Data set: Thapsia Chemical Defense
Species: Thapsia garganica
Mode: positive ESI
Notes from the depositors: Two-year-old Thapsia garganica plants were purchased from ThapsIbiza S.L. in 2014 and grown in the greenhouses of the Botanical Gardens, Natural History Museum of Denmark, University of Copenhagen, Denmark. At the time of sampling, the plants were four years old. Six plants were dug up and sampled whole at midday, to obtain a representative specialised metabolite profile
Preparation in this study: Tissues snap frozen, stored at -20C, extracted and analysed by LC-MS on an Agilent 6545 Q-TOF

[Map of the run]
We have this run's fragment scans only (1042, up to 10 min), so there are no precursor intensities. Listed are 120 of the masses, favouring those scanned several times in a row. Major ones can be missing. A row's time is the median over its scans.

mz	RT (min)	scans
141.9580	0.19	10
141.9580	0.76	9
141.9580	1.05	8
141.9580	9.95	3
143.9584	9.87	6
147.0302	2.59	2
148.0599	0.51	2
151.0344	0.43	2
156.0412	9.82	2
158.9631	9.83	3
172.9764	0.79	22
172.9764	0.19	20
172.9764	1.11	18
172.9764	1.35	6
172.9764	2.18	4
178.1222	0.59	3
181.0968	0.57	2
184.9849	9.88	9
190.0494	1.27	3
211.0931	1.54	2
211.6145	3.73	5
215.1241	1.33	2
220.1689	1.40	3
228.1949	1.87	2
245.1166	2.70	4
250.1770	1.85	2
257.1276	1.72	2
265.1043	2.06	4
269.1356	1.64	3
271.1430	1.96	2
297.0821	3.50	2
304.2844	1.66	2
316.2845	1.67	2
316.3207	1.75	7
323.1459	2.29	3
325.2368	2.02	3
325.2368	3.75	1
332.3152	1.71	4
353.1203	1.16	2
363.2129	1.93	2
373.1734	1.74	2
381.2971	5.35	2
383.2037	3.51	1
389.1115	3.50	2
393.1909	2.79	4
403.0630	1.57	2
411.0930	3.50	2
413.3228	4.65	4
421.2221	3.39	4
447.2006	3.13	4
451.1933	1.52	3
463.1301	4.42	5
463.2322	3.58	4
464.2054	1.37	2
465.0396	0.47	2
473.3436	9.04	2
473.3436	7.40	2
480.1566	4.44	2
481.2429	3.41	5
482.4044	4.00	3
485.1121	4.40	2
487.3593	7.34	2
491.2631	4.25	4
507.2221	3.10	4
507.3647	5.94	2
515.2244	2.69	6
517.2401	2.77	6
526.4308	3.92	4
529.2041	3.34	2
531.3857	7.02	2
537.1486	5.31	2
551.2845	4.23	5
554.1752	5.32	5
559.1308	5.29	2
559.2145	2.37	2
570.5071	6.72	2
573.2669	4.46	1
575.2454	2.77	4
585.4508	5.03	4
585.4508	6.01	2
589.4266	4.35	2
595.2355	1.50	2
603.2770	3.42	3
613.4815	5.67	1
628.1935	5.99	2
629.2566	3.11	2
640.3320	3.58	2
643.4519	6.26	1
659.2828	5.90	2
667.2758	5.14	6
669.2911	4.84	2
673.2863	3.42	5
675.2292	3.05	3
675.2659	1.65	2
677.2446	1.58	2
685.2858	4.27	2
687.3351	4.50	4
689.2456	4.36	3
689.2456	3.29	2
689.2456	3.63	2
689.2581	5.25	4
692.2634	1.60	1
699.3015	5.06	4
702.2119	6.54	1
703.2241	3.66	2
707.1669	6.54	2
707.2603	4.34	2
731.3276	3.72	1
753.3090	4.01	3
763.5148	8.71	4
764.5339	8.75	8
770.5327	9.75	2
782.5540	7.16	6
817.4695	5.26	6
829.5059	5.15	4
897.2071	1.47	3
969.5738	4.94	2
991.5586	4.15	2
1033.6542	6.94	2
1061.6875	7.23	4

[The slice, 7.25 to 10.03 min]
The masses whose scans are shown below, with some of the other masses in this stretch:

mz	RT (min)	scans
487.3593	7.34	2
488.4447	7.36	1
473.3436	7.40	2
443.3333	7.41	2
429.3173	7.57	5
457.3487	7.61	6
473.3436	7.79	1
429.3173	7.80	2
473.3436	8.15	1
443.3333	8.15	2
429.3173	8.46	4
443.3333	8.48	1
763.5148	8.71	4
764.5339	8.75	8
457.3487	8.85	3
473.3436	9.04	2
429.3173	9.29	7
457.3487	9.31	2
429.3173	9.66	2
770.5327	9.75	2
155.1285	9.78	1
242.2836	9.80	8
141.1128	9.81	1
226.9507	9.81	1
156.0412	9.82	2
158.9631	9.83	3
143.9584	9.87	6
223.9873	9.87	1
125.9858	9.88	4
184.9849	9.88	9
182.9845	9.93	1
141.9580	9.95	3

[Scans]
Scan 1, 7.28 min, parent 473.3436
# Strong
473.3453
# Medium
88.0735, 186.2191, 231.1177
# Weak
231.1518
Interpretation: Best ion formula, uncertain: C24H50NaO7+. This scan alone may not settle the call.

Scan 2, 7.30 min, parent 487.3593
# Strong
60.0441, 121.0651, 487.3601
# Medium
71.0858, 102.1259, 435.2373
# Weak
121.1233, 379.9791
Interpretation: Best ion formula, uncertain: C25H52NaO7+. This scan alone may not settle the call.
Peak formulas, by exact mass:
- 487.3601: C25H52NaO7+ precursor
- 121.0651: C8H9O+
- 71.0858: C5H11+
Ranked candidates for C25H52O7 [M+Na]+:
- 0.27 CCCCCCCCCCCCCOCCOCCOCCOCCOCCOCCO
- 0.03 CC(C)CCCCCCCCCCOCCOCCOCCOCCOCCOCCO
- 0.70 not listed

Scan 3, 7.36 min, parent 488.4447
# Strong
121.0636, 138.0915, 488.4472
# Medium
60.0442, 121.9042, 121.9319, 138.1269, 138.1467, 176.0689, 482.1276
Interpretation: [M+H]+ of C32H57NO2; a weak lead is N-Tetracosanoyltyramine, CCCCCCCCCCCCCCCCCCCCCCCC(=O)NCCc1ccc(O)cc1 or something close to it.
Peak formulas, by exact mass:
- 488.4472: C32H58NO2+ precursor
- 138.1269: C9H16N+
- 138.0915: C8H12NO+
- 121.0636: C8H9O+
- 60.0442: C2H6NO+

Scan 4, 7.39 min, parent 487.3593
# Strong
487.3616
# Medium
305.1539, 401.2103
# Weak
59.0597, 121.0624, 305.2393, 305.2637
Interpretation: Best ion formula, uncertain: C25H52NaO7+. This scan alone may not settle the call.

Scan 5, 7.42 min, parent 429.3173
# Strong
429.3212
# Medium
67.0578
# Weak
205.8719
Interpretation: Best ion formula, uncertain: C22H46NaO6+. This scan alone may not settle the call.

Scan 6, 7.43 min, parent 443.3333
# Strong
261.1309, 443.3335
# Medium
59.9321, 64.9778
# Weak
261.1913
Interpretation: Best ion formula, uncertain: C23H48NaO6+.
Peak formulas, by exact mass:
- 443.3335: C23H48NaO6+ precursor
- 261.1309: C10H22NaO6+ (loss of C13H26)
Ranked candidates for C23H48O6 [M+Na]+:
- 0.26 2-[2-[2-[2-(2-tridecoxyethoxy)ethoxy]ethoxy]ethoxy]ethanol, CCCCCCCCCCCCCOCCOCCOCCOCCOCCO
- 0.74 not listed

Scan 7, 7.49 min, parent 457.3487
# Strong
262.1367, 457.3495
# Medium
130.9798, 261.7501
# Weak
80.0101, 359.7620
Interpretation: Best ion formula, uncertain: C24H50NaO6+. This scan alone may not settle the call.

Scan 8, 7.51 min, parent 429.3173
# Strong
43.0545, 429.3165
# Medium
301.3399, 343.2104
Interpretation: Best ion formula, uncertain: C22H46NaO6+. This scan alone may not settle the call.
Peak formulas, by exact mass:
- 429.3165: C22H46NaO6+ precursor
- 343.2104: C16H32NaO6+ (loss of C6H14)
- 43.0545: C3H7+

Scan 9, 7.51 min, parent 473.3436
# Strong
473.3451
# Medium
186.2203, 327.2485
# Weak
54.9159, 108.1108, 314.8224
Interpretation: Best ion formula, uncertain: C24H50NaO7+. This scan alone may not settle the call.

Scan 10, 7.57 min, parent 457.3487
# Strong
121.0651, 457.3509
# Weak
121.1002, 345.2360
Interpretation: C24H50NaO6+; most likely C24H50O6 as [M+Na]+. No structure assigned. This scan alone may not settle the call.
Peak formulas, by exact mass:
- 457.3509: C24H50NaO6+ precursor
- 121.1002: C9H13+
- 121.0651: C8H9O+
Ranked candidates for C24H50O6 [M+Na]+:
- 0.28 CCCCCCCCCCCCCCOCCOCCOCCOCCOCCO
- 0.72 not listed

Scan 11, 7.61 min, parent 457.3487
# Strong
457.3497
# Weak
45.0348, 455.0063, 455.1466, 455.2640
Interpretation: Ion formula C24H50NaO6+; adduct and structure open. This scan alone may not settle the call.

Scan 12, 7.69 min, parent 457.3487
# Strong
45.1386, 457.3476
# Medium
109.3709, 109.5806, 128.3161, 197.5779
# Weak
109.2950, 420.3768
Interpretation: Best ion formula, uncertain: C24H50NaO6+. This scan alone may not settle the call.

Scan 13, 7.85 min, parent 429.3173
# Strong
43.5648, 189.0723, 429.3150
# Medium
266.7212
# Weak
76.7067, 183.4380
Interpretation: Best ion formula, uncertain: C22H46NaO6+. This scan alone may not settle the call.

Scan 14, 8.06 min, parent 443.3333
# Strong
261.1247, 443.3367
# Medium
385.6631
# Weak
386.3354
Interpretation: Best ion formula, uncertain: C23H48NaO6+. This scan alone may not settle the call.

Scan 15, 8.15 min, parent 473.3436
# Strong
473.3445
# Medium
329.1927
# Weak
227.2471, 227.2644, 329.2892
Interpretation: C24H50NaO7+; most likely C24H50O7 as [M+Na]+. No structure assigned. Class: Organooxygen compounds. This scan alone may not settle the call.
Peak formulas, by exact mass:
- 473.3445: C24H50NaO7+ precursor
- 329.1927: C15H30NaO6+ (loss of C9H20O)
Ranked candidates for C24H50O7 [M+Na]+:
- 0.38 Hexaethylene glycol monododecyl ether, CCCCCCCCCCCCOCCOCCOCCOCCOCCOCCO
- 0.62 not listed

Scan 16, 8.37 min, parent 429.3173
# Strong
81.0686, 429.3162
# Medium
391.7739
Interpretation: Best ion formula, uncertain: C22H46NaO6+. This scan alone may not settle the call.
Peak formulas, by exact mass:
- 429.3162: C22H46NaO6+ precursor
- 81.0686: C6H9+

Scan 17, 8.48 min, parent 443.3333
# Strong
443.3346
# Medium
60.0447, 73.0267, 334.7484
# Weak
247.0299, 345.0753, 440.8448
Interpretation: Best ion formula, uncertain: C23H48NaO6+. This scan alone may not settle the call.

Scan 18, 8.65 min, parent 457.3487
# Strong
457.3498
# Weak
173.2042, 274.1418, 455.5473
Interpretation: Best ion formula, uncertain: C24H50NaO6+. This scan alone may not settle the call.

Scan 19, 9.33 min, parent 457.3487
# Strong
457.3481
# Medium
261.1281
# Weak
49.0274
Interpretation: Best ion formula, uncertain: C24H50NaO6+. This scan alone may not settle the call.

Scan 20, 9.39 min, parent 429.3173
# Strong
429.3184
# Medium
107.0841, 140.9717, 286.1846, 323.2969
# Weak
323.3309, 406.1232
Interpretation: Best ion formula, uncertain: C22H46NaO6+. This scan alone may not settle the call.

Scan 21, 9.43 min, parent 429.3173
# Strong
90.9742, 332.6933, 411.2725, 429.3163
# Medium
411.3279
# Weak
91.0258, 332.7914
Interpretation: Best ion formula, uncertain: C22H46NaO6+. This scan alone may not settle the call. Some main peaks are unassigned, so the spectrum may be mixed.

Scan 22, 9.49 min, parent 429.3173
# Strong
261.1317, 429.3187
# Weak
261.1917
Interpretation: Best ion formula, uncertain: C22H46NaO6+. This scan alone may not settle the call.
Peak formulas, by exact mass:
- 429.3187: C22H46NaO6+ precursor
- 261.1317: C10H22NaO6+ (loss of C12H24)

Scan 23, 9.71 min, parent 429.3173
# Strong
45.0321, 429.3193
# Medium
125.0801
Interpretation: Ion formula C22H46NaO6+; adduct and structure open. This scan alone may not settle the call.

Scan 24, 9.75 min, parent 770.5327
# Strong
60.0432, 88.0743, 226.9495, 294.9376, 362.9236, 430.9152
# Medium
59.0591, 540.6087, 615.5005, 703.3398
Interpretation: A weak lead: PS 36:2, C42H78NO10P, [M+H-H2O]+. Some main peaks are unassigned, so the spectrum may be mixed.

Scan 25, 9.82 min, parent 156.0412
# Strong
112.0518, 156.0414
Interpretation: Best ion formula, uncertain: C3H11NO4P+.

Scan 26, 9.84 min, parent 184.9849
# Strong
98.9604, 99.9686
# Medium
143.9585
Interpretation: Likely inorganic or metal-containing ion.

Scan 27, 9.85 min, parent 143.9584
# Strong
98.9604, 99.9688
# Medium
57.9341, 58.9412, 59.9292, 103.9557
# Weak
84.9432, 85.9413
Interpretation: Likely inorganic or metal-containing ion.

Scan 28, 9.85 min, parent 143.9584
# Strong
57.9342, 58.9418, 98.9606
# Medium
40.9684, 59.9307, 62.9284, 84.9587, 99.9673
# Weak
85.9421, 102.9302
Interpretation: Likely inorganic or metal-containing ion.

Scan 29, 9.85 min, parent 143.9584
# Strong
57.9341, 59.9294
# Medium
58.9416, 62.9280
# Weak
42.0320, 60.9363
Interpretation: Likely inorganic or metal-containing ion.

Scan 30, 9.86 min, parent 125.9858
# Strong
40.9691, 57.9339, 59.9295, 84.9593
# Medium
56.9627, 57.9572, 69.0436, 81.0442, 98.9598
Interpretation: Likely inorganic or metal-containing ion. This scan alone may not settle the call.

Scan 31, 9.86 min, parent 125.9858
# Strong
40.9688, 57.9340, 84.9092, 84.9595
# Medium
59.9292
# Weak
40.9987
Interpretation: Likely inorganic or metal-containing ion. This scan alone may not settle the call.

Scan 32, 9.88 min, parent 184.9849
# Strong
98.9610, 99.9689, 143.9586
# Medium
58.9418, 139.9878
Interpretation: Likely inorganic or metal-containing ion.

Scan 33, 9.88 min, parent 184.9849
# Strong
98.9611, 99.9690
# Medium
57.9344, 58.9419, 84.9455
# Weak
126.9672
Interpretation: Likely inorganic or metal-containing ion.

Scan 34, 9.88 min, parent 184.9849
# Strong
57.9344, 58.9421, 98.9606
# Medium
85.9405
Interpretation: Likely inorganic or metal-containing ion.

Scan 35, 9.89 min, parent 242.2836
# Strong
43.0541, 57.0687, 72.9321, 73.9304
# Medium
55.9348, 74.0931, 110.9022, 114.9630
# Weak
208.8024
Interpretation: Ion formula C16H36N+; adduct and structure open. This scan alone may not settle the call.
Peak formulas, by exact mass:
- 57.0687: C4H9+ (loss of C12H27N)
- 43.0541: C3H7+ (loss of C13H29N)

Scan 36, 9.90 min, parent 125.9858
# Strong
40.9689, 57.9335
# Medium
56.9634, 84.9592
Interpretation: Likely inorganic or metal-containing ion.

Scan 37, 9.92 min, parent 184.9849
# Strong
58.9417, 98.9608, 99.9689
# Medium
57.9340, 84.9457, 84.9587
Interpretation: Likely inorganic or metal-containing ion.

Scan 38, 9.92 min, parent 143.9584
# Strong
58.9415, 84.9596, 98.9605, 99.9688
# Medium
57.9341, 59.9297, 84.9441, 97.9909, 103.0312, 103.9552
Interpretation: Likely inorganic or metal-containing ion.

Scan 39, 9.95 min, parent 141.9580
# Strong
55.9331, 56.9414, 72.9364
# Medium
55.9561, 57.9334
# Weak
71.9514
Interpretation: Likely inorganic or metal-containing ion.

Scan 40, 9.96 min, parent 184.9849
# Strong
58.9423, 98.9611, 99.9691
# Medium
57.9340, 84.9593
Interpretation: Likely inorganic or metal-containing ion.

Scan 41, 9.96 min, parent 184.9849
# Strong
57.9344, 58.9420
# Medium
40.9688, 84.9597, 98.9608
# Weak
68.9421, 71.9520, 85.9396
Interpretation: Likely inorganic or metal-containing ion.

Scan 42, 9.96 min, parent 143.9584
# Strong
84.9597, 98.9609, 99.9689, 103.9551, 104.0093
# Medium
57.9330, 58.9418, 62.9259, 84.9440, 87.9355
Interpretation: Likely inorganic or metal-containing ion.

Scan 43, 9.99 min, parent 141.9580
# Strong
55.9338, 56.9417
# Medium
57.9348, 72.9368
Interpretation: Likely inorganic or metal-containing ion.

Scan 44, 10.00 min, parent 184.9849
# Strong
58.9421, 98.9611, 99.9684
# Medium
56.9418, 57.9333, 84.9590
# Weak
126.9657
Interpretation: Likely inorganic or metal-containing ion.

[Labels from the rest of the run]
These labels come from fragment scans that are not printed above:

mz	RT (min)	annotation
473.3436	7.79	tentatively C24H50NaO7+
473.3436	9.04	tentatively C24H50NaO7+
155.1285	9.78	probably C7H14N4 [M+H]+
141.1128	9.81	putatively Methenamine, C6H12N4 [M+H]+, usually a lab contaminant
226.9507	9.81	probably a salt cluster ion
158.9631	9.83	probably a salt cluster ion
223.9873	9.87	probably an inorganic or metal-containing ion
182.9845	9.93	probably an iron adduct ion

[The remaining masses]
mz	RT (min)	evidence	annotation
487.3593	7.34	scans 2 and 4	tentatively C25H52NaO7+
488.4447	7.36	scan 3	tentatively N-Tetracosanoyltyramine or an isomer, C32H57NO2 [M+H]+
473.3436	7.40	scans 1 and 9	tentatively C24H50NaO7+
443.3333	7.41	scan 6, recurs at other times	tentatively C23H48NaO6+ (perhaps background, or a peak's tail)
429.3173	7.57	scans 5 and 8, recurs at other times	tentatively C22H46NaO6+ (perhaps background, or a peak's tail)
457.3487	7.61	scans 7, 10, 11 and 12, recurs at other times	probably C24H50O6 [M+Na]+ (perhaps background, or a peak's tail)
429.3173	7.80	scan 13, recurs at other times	tentatively C22H46NaO6+ (perhaps background, or a peak's tail)
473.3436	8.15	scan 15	probably C24H50O7 [M+Na]+
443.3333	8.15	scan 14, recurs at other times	tentatively C23H48NaO6+ (perhaps background, or a peak's tail)
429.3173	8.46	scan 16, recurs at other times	tentatively C22H46NaO6+ (perhaps background, or a peak's tail)
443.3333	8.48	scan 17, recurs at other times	tentatively C23H48NaO6+ (perhaps background, or a peak's tail)
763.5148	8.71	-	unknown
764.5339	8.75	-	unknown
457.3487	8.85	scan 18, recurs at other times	tentatively C24H50NaO6+ (perhaps background, or a peak's tail)
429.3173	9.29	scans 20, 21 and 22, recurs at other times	tentatively C22H46NaO6+ (perhaps background, or a peak's tail)
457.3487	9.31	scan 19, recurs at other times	tentatively C24H50NaO6+ (perhaps background, or a peak's tail)
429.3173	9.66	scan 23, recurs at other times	probably C22H46NaO6+ (perhaps background, or a peak's tail)
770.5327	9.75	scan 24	tentatively PS 36:2, C42H78NO10P [M+H-H2O]+ (the spectrum may be mixed)
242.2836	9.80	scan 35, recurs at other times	probably C16H36N+ (perhaps background, or a peak's tail)
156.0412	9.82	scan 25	tentatively C3H11NO4P+
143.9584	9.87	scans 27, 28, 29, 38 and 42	probably an inorganic or metal-containing ion
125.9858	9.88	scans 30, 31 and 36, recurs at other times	probably an inorganic or metal-containing ion (perhaps background, or a peak's tail)
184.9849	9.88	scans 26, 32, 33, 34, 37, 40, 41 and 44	probably an inorganic or metal-containing ion
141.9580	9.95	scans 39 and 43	probably an inorganic or metal-containing ion